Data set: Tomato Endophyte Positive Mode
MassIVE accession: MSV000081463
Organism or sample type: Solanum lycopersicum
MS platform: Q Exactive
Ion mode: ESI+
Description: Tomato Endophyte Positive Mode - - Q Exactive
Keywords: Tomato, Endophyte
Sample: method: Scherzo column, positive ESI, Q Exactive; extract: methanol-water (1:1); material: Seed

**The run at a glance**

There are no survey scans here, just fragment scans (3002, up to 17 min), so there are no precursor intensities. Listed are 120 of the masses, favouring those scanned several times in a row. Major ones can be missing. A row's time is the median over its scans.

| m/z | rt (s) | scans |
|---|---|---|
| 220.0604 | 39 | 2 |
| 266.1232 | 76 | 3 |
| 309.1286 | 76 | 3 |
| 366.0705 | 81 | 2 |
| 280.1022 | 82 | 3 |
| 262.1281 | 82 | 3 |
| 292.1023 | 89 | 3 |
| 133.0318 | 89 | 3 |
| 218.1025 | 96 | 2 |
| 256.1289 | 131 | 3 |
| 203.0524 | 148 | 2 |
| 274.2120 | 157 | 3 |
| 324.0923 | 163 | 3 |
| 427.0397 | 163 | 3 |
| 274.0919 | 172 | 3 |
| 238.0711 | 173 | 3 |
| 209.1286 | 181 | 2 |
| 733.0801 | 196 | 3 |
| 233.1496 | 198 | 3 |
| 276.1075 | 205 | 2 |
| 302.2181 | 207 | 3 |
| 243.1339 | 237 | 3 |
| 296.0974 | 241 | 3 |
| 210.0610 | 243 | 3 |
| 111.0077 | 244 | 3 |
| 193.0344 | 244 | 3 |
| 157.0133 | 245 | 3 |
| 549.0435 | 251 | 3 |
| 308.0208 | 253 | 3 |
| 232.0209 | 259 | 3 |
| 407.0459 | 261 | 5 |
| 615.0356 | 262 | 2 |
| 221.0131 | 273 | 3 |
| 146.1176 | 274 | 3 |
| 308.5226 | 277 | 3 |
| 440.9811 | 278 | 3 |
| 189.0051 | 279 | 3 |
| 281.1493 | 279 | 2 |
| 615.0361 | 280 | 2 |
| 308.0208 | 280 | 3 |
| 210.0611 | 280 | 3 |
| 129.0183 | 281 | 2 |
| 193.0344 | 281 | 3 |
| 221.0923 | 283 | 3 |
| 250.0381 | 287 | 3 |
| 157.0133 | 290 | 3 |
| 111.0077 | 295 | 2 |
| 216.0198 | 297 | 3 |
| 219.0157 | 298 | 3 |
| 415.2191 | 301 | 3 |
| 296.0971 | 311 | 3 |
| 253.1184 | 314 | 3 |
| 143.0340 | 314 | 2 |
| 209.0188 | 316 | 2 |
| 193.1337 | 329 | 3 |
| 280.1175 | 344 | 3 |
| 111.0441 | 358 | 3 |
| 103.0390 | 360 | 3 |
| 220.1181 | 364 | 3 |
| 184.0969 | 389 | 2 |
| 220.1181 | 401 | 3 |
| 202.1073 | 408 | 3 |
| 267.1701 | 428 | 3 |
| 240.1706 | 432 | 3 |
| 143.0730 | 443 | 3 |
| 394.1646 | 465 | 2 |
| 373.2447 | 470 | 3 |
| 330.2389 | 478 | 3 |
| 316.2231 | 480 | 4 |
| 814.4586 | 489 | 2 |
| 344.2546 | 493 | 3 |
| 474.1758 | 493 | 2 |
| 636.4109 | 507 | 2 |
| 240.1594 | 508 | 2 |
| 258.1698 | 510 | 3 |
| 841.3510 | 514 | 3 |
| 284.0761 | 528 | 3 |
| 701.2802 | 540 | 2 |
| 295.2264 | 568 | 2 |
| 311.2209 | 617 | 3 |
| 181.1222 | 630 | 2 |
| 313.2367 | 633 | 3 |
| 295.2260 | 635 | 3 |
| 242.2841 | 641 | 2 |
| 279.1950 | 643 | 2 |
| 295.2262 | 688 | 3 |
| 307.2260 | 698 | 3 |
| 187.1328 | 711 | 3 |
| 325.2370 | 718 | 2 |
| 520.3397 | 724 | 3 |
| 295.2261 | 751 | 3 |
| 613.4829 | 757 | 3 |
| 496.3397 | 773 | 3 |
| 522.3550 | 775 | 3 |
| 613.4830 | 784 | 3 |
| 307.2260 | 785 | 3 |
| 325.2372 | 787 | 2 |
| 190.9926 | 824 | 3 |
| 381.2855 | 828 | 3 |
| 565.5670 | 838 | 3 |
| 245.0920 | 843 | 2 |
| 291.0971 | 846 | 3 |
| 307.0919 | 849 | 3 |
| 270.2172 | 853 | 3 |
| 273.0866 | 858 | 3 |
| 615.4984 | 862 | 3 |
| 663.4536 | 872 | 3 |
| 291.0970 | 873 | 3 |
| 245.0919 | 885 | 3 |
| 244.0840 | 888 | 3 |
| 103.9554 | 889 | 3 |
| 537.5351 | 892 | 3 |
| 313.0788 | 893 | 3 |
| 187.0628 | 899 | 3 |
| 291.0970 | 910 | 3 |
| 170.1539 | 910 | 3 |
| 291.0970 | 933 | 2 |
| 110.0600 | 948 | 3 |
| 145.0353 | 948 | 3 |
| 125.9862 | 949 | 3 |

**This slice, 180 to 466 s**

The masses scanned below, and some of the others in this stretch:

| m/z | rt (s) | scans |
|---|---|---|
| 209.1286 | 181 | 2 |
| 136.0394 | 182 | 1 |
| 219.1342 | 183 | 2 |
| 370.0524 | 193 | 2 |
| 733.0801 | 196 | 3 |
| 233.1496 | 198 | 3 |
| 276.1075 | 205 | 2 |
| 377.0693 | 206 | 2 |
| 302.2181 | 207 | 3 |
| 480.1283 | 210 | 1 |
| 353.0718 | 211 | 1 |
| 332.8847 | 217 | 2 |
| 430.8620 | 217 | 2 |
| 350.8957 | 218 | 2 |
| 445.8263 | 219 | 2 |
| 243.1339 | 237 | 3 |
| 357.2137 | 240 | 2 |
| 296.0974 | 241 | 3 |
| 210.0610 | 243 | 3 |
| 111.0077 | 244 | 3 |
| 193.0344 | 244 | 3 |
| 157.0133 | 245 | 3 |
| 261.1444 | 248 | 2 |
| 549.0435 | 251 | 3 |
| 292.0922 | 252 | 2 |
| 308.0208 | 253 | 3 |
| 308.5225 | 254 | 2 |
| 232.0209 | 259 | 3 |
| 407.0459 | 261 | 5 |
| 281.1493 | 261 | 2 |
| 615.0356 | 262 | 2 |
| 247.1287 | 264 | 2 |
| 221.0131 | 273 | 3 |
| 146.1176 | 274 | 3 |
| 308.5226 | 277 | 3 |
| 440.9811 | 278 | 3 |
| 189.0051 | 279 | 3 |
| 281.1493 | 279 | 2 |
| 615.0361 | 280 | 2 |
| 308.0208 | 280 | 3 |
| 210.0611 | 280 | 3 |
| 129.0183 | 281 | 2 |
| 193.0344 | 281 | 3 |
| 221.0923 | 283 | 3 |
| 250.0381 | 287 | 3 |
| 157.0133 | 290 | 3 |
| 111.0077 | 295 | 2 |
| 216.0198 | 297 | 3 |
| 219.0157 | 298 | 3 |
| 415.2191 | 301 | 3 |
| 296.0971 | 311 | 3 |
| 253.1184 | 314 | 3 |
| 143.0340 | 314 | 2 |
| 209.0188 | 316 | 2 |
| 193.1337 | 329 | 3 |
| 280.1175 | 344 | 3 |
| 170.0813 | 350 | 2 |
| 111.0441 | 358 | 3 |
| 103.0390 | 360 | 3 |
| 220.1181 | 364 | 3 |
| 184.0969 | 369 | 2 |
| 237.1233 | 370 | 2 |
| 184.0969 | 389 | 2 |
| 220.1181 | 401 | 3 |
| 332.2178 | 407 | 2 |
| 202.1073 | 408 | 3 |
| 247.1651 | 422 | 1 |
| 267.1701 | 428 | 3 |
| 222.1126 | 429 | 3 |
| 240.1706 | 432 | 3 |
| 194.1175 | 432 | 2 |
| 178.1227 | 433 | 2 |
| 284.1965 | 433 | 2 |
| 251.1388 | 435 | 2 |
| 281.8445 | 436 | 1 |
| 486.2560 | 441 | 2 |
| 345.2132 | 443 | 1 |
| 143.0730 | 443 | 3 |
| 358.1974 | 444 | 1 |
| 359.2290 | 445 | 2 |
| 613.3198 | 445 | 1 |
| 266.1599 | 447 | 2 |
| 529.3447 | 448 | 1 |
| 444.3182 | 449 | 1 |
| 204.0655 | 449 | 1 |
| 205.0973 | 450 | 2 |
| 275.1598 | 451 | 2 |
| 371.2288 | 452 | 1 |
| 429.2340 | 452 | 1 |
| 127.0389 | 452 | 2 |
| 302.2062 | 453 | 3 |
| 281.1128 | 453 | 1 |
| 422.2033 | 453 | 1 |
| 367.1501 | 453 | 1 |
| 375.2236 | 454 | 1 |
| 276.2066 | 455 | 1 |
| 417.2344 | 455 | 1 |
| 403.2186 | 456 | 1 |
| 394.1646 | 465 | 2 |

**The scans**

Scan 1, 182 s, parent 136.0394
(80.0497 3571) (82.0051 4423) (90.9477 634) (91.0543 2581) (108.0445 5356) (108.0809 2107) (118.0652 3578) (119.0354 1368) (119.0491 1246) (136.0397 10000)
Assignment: Composition C7H6NO2+; not identified further.

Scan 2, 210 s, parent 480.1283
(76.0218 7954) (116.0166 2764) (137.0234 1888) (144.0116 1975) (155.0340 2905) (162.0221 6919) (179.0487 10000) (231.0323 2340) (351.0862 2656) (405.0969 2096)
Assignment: C17H26N3O11S+; most likely C17H25N3O11S as [M+H]+. No structure assigned. Likely class: Carboxylic acids and derivatives.

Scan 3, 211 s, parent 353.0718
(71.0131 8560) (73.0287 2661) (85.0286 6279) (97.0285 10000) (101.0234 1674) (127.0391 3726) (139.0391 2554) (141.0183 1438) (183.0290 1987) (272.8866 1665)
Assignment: Assigned product ions: 139.0391 C7H7O3+, 127.0391 C6H7O3+, 97.0285 C5H5O2+, 85.0286 C4H5O2+, 73.0287 C3H5O2+, 71.0131 C3H3O2+. C12H17O12+; most likely C12H16O12 as [M+H]+. No structure assigned.
Possible structures (probability):
  Digalacturonate, O=C(O)C1OC(OC2C(C(=O)O)OC(O)C(O)C2O)C(O)C(O)C1O as [M+H-H2O]+: 11%
  O=C1OC(CO)C(=O)OC(CO)C(=O)OC(CO)C(=O)OC1CO as [M+H]+: 9%
  O=CC(O)C(O)C(O)C(O)C(=O)OC(C=O)C(O)C(O)C(O)C(=O)O as [M+H-H2O]+: 6%
  O=C1OC(CO)(C(=O)C(O)CO)C(=O)OC(CO)C(=O)OC1CO as [M+H]+: 4%
  something else: 70%

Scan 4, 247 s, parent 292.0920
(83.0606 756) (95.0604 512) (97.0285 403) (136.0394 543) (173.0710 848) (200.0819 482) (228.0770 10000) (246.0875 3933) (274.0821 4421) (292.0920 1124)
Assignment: Peaks explained: 274.0821 C13H12N3O4+, 228.0770 C12H10N3O2+. C13H14N3O5+; most likely C13H13N3O5 as [M+H]+. No structure assigned. Likely class: Carboxylic acids and derivatives.

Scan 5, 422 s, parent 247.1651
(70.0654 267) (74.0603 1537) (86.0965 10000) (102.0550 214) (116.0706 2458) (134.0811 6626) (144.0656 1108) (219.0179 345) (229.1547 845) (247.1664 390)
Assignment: Level 3: related to the [M+H]+ ion of Leu-Glu, CC(C)CC(N)C(=O)NC(CCC(=O)O)C(=O)O, with +H2 -O (-13.9793 Da). So [M+H]+ of C11H22N2O4. The scaffold is a hypothesis.

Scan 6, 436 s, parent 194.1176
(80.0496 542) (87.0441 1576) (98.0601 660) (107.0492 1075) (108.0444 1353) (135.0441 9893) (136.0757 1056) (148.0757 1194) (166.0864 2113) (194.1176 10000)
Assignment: Composition C11H16NO2+; not identified further.

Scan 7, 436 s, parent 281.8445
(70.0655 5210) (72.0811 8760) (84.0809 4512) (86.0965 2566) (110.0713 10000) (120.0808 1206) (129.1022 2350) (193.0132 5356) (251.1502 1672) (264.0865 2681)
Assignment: Small ions: 72.0811 C4H10N+, 70.0655 C4H8N+. Formula: undetermined. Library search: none.

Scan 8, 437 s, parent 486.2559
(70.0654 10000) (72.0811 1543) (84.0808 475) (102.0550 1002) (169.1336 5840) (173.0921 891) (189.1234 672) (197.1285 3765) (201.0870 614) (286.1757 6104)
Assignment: Peaks explained: 286.1757 C13H24N3O4+, 197.1285 C10H17N2O2+, 169.1336 C9H17N2O+, 102.0550 C4H8NO2+, 72.0811 C4H10N+, 70.0654 C4H8N+. C21H36N5O8+; most likely C21H35N5O8 as [M+H]+. No structure assigned. Likely class: Polypeptides.

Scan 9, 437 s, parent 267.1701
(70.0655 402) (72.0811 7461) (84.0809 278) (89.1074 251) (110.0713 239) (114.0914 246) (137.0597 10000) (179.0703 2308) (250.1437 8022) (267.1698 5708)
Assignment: C14H23N2O3+; most likely C14H22N2O3 as [M+H]+. No structure assigned. Likely class: Phenols.
Possible structures for C14H22N2O3 [M+H]+ (probability):
  COc1cc(CCC(=O)NCCCCN)ccc1O: 59%
  something else: 41%

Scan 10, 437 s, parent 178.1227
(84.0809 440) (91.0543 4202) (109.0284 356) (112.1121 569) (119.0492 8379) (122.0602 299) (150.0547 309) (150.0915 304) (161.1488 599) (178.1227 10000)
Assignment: Fragment formulas: 119.0492 C8H7O+, 112.1121 C7H14N+, 91.0543 C7H7+, 84.0809 C5H10N+. Composition C11H16NO+; not identified further.

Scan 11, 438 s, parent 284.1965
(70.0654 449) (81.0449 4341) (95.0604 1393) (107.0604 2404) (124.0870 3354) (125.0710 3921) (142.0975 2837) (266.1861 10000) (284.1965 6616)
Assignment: Composition C14H26N3O3+; not identified further.

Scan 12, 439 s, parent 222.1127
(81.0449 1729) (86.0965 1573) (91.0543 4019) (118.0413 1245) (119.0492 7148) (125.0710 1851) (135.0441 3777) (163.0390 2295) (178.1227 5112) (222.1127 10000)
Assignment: Assigned ions: 178.1227 C11H16NO+, 135.0441 C8H7O2+, 119.0492 C8H7O+, 91.0543 C7H7+. Composition C12H16NO3+; not identified further.

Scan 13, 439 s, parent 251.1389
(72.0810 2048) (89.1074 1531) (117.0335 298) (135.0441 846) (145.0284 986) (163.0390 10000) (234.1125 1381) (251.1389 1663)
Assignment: [M+H]+ of Caffeoyl putrescin (C13H18N2O3); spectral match. NCCCCNC(=O)C=Cc1ccc(O)c(O)c1. Class: Cinnamic acids and derivatives.

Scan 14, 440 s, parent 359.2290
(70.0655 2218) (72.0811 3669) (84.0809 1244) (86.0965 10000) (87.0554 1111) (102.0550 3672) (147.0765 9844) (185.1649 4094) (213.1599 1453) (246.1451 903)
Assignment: Fragments: 147.0765 C5H11N2O3+, 86.0965 C5H12N+. C16H31N4O5+; most likely C16H30N4O5 as [M+H]+. No structure assigned. Likely class: Polypeptides.
Possible structures for C16H30N4O5 [M+H]+ (probability):
  Leu-Val-Gln, CC(C)CC(N)C(=O)NC(C(=O)NC(CCC(N)=O)C(=O)O)C(C)C: 12%
  Ile-Val-Gln, CCC(C)C(N)C(=O)NC(C(=O)NC(CCC(N)=O)C(=O)O)C(C)C: 6%
  something else: 82%

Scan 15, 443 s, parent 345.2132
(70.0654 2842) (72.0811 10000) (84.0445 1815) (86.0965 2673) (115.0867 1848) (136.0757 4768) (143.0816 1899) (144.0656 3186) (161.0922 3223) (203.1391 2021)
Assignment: Assigned ions: 136.0757 C8H10NO+, 72.0811 C4H10N+. C15H29N4O5+; most likely C15H28N4O5 as [M+H]+. No structure assigned.

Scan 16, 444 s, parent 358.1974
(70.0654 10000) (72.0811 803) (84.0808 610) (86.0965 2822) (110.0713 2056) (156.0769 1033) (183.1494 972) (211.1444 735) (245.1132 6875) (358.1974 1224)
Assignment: Tentatively Ile-Pro-Glu, CCC(C)C(N)C(=O)N1CCCC1C(=O)NC(CCC(=O)O)C(=O)O or a related isomer (C16H27N3O6, [M+H]+).
Possible structures for C16H27N3O6 [M+H]+ (probability):
  Ile-Pro-Glu, CCC(C)C(N)C(=O)N1CCCC1C(=O)NC(CCC(=O)O)C(=O)O: 13%
  Leu-Pro-Glu, CC(C)CC(N)C(=O)N1CCCC1C(=O)NC(CCC(=O)O)C(=O)O: 10%
  something else: 77%

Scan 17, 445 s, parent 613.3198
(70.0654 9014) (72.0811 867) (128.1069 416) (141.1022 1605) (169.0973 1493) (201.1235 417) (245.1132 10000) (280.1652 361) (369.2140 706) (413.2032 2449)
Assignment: C27H45N6O10+; most likely C27H44N6O10 as [M+H]+. No structure assigned. Likely class: Polypeptides.
Possible structures for C27H44N6O10 [M+H]+ (probability):
  CC(NC(=O)C1CCCN1C(=O)C(NC(=O)C(N)C(C)C)C(C)O)C(=O)N1CCCC1C(=O)NC(CCC(=O)O)C(=O)O (in silico): 10%
  something else: 90%

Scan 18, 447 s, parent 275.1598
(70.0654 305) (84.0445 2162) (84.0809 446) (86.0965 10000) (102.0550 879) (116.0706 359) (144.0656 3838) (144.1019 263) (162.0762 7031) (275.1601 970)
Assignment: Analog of Leu-Glu (CC(C)CC(N)C(=O)NC(CCC(=O)O)C(=O)O); mass difference +14.0157, +CH2. So [M+H]+ of C12H22N2O5. Suggests one more CH2 (methylated form or homolog). The link is tentative.

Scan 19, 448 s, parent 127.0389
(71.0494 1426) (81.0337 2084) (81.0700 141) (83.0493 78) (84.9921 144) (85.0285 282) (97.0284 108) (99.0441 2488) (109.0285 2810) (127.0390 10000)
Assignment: Composition C6H7O3+; not identified further.

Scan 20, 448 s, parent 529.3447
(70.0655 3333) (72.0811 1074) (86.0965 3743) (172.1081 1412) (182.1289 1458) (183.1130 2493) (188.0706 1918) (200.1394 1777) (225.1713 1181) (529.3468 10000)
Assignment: C23H45N8O6+; most likely C23H44N8O6 as [M+H]+. No structure assigned.

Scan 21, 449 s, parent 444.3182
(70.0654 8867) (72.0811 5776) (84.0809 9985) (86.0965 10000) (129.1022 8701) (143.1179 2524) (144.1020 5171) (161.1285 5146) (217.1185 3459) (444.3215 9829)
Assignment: Small ions: 129.1022 C6H13N2O+, 86.0965 C5H12N+, 84.0809 C5H10N+, 72.0811 C4H10N+, 70.0654 C4H8N+. Ranked ion formulas (unconfirmed): C21H42N5O5+ 0.43. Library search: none.

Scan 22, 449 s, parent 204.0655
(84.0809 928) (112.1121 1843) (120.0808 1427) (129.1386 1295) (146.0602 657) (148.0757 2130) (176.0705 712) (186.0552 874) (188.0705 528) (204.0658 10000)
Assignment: Assigned ions: 186.0552 C11H8NO2+, 176.0705 C10H10NO2+, 148.0757 C9H10NO+, 146.0602 C9H8NO+, 120.0808 C8H10N+. Composition C11H10NO3+; not identified further. Possibly formed in the source.

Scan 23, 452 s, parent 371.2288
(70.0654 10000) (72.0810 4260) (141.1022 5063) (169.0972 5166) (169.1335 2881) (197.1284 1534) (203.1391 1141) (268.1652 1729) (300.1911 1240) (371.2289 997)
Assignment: C17H31N4O5+; most likely C17H30N4O5 as [M+H]+. No structure assigned. Likely class: Polypeptides.
Possible structures for C17H30N4O5 [M+H]+ (probability):
  COC(=O)C(C)NC(=O)C(NC(=O)C1CCCN1C(=O)C(C)N)C(C)C (in silico): 13%
  something else: 87%

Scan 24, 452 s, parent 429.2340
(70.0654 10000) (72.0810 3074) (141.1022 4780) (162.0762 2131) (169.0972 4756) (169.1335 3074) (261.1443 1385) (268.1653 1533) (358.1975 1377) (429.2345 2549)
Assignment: Peaks explained: 141.1022 C7H13N2O+, 70.0654 C4H8N+. C19H33N4O7+; most likely C19H32N4O7 as [M+H]+. No structure assigned. Likely class: Polypeptides.

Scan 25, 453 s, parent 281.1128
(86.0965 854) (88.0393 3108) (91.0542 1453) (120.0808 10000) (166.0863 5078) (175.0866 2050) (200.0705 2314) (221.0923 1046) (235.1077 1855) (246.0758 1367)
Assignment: Putatively Asp-Phe (C13H16N2O5, [M+H]+): NC(CC(=O)O)C(=O)NC(Cc1ccccc1)C(=O)O No standard was run, so an isomer is possible. Class: Carboxylic acids and derivatives.

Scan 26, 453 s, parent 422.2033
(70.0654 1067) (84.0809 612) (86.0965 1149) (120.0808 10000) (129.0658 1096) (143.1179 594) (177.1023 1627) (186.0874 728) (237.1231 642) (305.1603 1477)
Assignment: Assigned ions: 177.1023 C10H13N2O+, 120.0808 C8H10N+. C19H28N5O6+; most likely C19H27N5O6 as [M+H]+. No structure assigned. Likely class: Polypeptides.

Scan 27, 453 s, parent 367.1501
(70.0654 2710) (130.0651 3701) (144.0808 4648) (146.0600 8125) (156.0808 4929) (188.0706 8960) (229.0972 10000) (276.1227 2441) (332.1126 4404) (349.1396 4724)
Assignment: [M+H]+ of C17H22N2O7. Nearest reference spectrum 1-beta-D-Glucopyranosyl-L-tryptophan, C(O)C1OC(n2cc(CC(N)C(=O)O)c3ccccc32)C(O)C(O)C1O; the fit is partial, so an isomer is as likely. Class: Nucleoside and nucleotide analogues.

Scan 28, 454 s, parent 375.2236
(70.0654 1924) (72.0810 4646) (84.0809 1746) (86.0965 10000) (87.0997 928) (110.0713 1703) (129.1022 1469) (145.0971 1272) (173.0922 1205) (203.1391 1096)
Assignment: Assigned product ions: 86.0965 C5H12N+, 72.0810 C4H10N+. C16H31N4O6+; most likely C16H30N4O6 as [M+H]+. No structure assigned. Likely class: Polypeptides.

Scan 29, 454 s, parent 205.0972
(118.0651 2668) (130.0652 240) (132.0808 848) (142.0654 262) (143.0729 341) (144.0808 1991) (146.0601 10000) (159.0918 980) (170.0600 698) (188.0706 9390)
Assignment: Neutral losses: H3N (ammonia) to 188.0706. [M+H]+, C11H12N2O2, NC(Cc1c[nH]c2ccccc12)C(=O)O, Tryptophan [level 2] The spectrum does not separate it from O=C(O)CNCc1c[nH]c2ccccc12. Compound class: Indoles and derivatives.

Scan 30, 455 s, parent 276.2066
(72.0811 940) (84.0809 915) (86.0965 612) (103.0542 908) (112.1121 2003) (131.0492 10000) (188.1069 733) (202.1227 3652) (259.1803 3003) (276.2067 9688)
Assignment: C16H26N3O+; most likely C16H25N3O as [M+H]+. No structure assigned. Likely class: Benzene and substituted derivatives.
Possible structures for C16H25N3O [M+H]+ (probability):
  N-[4-(3-aminopropylamino)butyl]-3-phenylprop-2-enamide, NCCCNCCCCNC(=O)C=Cc1ccccc1 (in silico): 22%
  something else: 78%

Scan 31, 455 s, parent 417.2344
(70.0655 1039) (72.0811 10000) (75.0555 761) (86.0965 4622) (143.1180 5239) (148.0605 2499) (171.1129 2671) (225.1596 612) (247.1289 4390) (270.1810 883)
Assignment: C18H33N4O7+; most likely C18H32N4O7 as [M+H]+. No structure assigned. Likely class: Polypeptides.
Possible structures for C18H32N4O7 [M+H]+ (probability):
  CC(C)CC(NC(=O)CN)C(=O)NC(C(=O)NC(CCC(=O)O)C(=O)O)C(C)C (in silico): 10%
  CCC(C)C(NC(=O)CN)C(=O)NC(C(=O)NC(CCC(=O)O)C(=O)O)C(C)C (in silico): 3%
  something else: 87%

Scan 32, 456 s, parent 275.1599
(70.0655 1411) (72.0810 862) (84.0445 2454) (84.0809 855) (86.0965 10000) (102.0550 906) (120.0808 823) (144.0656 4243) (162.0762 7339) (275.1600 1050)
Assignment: Assigned product ions: 162.0762 C6H12NO4+, 144.0656 C6H10NO3+, 86.0965 C5H12N+. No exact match. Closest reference: Leu-Glu, CC(C)CC(N)C(=O)NC(CCC(=O)O)C(=O)O ([M+H]+ 261.1445), shifted by +14.0157 (+CH2). Ion C12H23N2O5+, neutral C12H22N2O5. Likely change: one more CH2 (methylated form or homolog). The formula is firmer than the structure.

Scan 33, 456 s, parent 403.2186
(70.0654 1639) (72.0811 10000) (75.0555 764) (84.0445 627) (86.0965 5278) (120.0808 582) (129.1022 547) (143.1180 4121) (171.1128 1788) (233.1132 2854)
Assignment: C17H31N4O7+; most likely C17H30N4O7 as [M+H]+. No structure assigned.
Possible structures for C17H30N4O7 [M+H]+ (probability):
  CC(C)CC(NC(=O)CN)C(=O)NC(C(=O)NC(CC(=O)O)C(=O)O)C(C)C (in silico): 7%
  CCC(C)C(NC(=O)CN)C(=O)NC(C(=O)NC(CC(=O)O)C(=O)O)C(C)C (in silico): 4%
  something else: 89%

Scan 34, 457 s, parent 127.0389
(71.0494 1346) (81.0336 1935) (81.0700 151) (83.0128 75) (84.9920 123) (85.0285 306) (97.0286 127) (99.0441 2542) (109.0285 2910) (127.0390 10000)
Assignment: Composition C6H7O3+; not identified further.

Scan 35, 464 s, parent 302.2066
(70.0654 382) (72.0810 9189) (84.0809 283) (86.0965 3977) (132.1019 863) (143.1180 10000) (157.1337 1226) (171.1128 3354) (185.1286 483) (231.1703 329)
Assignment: C14H28N3O4+; most likely C14H27N3O4 as [M+H]+. No structure assigned.
Possible structures for C14H27N3O4 [M+H]+ (probability):
  Ala-Val-Ile, CCC(C)C(NC(=O)C(NC(=O)C(C)N)C(C)C)C(=O)O: 18%
  Ala-Val-Leu, CC(C)CC(NC(=O)C(NC(=O)C(C)N)C(C)C)C(=O)O: 12%
  something else: 70%

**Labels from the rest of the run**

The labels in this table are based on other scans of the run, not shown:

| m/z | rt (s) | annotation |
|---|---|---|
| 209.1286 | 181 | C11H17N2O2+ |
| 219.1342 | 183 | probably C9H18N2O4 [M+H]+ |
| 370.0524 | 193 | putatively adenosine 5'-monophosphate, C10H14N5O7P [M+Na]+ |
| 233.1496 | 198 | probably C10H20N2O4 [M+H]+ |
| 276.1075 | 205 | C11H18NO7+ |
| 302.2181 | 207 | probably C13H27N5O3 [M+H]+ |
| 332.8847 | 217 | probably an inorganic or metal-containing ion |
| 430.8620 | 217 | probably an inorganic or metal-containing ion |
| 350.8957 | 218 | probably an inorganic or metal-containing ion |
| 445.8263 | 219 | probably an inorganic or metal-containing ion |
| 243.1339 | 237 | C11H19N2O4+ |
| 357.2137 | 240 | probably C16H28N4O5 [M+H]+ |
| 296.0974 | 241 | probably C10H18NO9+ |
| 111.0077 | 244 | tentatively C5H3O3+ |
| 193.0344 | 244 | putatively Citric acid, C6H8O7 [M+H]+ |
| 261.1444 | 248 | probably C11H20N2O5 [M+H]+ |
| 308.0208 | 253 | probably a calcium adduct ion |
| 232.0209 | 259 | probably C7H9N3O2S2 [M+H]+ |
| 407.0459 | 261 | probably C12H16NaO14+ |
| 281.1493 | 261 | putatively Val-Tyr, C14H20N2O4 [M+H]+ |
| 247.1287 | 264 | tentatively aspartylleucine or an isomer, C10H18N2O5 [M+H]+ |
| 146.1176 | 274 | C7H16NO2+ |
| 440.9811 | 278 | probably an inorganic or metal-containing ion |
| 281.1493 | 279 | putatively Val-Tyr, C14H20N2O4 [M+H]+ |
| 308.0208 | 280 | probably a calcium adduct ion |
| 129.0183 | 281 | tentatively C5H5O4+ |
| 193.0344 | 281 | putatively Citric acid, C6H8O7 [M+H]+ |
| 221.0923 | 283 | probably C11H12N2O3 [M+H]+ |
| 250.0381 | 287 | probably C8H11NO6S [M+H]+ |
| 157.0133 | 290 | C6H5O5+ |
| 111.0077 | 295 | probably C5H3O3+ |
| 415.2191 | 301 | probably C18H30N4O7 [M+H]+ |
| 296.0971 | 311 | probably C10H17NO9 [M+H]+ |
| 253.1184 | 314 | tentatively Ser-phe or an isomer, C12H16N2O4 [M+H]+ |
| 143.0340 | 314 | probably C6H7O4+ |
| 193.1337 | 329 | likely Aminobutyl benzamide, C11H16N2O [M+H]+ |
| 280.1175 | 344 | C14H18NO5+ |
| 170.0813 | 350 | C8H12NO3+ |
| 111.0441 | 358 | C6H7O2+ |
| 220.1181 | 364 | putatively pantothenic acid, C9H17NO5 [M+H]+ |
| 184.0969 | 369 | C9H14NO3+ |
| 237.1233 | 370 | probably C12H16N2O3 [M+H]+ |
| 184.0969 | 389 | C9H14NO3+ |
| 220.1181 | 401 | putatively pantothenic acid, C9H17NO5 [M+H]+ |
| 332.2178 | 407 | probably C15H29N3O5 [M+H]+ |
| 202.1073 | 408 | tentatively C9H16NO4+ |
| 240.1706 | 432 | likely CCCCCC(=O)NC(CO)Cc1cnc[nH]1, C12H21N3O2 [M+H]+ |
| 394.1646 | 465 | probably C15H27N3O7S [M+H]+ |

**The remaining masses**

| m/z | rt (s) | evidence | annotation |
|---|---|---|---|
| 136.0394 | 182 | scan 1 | C7H6NO2+ |
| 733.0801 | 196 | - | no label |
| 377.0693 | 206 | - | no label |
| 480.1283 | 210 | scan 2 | probably C17H25N3O11S [M+H]+ |
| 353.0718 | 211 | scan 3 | probably C12H16O12 [M+H]+ |
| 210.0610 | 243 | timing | probably [M+NH4]+ of the molecule that gives 193.0344 (putatively Citric acid) |
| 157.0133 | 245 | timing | probably [M+H-2H2O]+ of the molecule that gives 193.0344 (putatively Citric acid) |
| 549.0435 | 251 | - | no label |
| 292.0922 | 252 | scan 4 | probably C13H13N3O5 [M+H]+ |
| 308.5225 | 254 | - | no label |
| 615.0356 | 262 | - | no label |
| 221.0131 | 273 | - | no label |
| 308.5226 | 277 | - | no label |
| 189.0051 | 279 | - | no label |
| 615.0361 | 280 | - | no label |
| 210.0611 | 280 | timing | probably [M+NH4]+ of the molecule that gives 193.0344 (putatively Citric acid) |
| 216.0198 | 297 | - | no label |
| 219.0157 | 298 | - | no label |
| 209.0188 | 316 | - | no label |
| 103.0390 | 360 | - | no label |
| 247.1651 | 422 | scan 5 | probably C11H22N2O4 [M+H]+ |
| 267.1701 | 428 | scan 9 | probably C14H22N2O3 [M+H]+ |
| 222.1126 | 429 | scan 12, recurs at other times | C12H16NO3+ (perhaps background, or a peak's tail) |
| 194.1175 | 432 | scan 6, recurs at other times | C11H16NO2+ (perhaps background, or a peak's tail) |
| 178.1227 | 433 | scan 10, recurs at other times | C11H16NO+ (perhaps background, or a peak's tail) |
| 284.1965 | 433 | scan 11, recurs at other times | C14H26N3O3+ (perhaps background, or a peak's tail) |
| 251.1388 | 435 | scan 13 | putatively Caffeoyl putrescin, C13H18N2O3 [M+H]+ |
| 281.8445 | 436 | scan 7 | no label |
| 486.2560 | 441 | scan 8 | probably C21H35N5O8 [M+H]+ |
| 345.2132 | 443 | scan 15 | probably C15H28N4O5 [M+H]+ |
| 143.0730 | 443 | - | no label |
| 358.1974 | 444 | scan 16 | tentatively Ile-Pro-Glu or an isomer, C16H27N3O6 [M+H]+ |
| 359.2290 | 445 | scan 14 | probably C16H30N4O5 [M+H]+ |
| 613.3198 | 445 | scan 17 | probably C27H44N6O10 [M+H]+ |
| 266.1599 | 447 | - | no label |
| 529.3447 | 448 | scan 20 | probably C23H44N8O6 [M+H]+ |
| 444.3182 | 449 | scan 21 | no label |
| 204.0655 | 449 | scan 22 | C11H10NO3+ |
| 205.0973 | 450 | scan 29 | putatively Tryptophan or an isomer, C11H12N2O2 [M+H]+ |
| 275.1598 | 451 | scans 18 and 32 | probably C12H22N2O5 [M+H]+ |
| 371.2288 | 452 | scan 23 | probably C17H30N4O5 [M+H]+ |
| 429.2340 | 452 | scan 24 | probably C19H32N4O7 [M+H]+ |
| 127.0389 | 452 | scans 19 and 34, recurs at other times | C6H7O3+ (perhaps background, or a peak's tail) |
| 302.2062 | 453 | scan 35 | probably C14H27N3O4 [M+H]+ |
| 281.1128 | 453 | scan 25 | putatively Asp-Phe, C13H16N2O5 [M+H]+ |
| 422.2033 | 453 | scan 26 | probably C19H27N5O6 [M+H]+ |
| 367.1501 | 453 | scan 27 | tentatively 1-beta-D-Glucopyranosyl-L-tryptophan or an isomer, C17H22N2O7 [M+H]+ |
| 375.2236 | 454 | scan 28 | probably C16H30N4O6 [M+H]+ |
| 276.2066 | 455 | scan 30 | probably C16H25N3O [M+H]+ |
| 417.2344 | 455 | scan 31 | probably C18H32N4O7 [M+H]+ |
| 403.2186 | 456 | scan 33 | probably C17H30N4O7 [M+H]+ |

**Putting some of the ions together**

- At 244 s, 3 masses probably come from one molecule, putatively Citric acid (C6H8O7): 193.0344 [M+H]+, 210.0610 [M+NH4]+ and 157.0133 [M+H-2H2O]+.
- At 281 s, 2 masses probably come from one molecule, putatively Citric acid (C6H8O7): 193.0344 [M+H]+ and 210.0611 [M+NH4]+.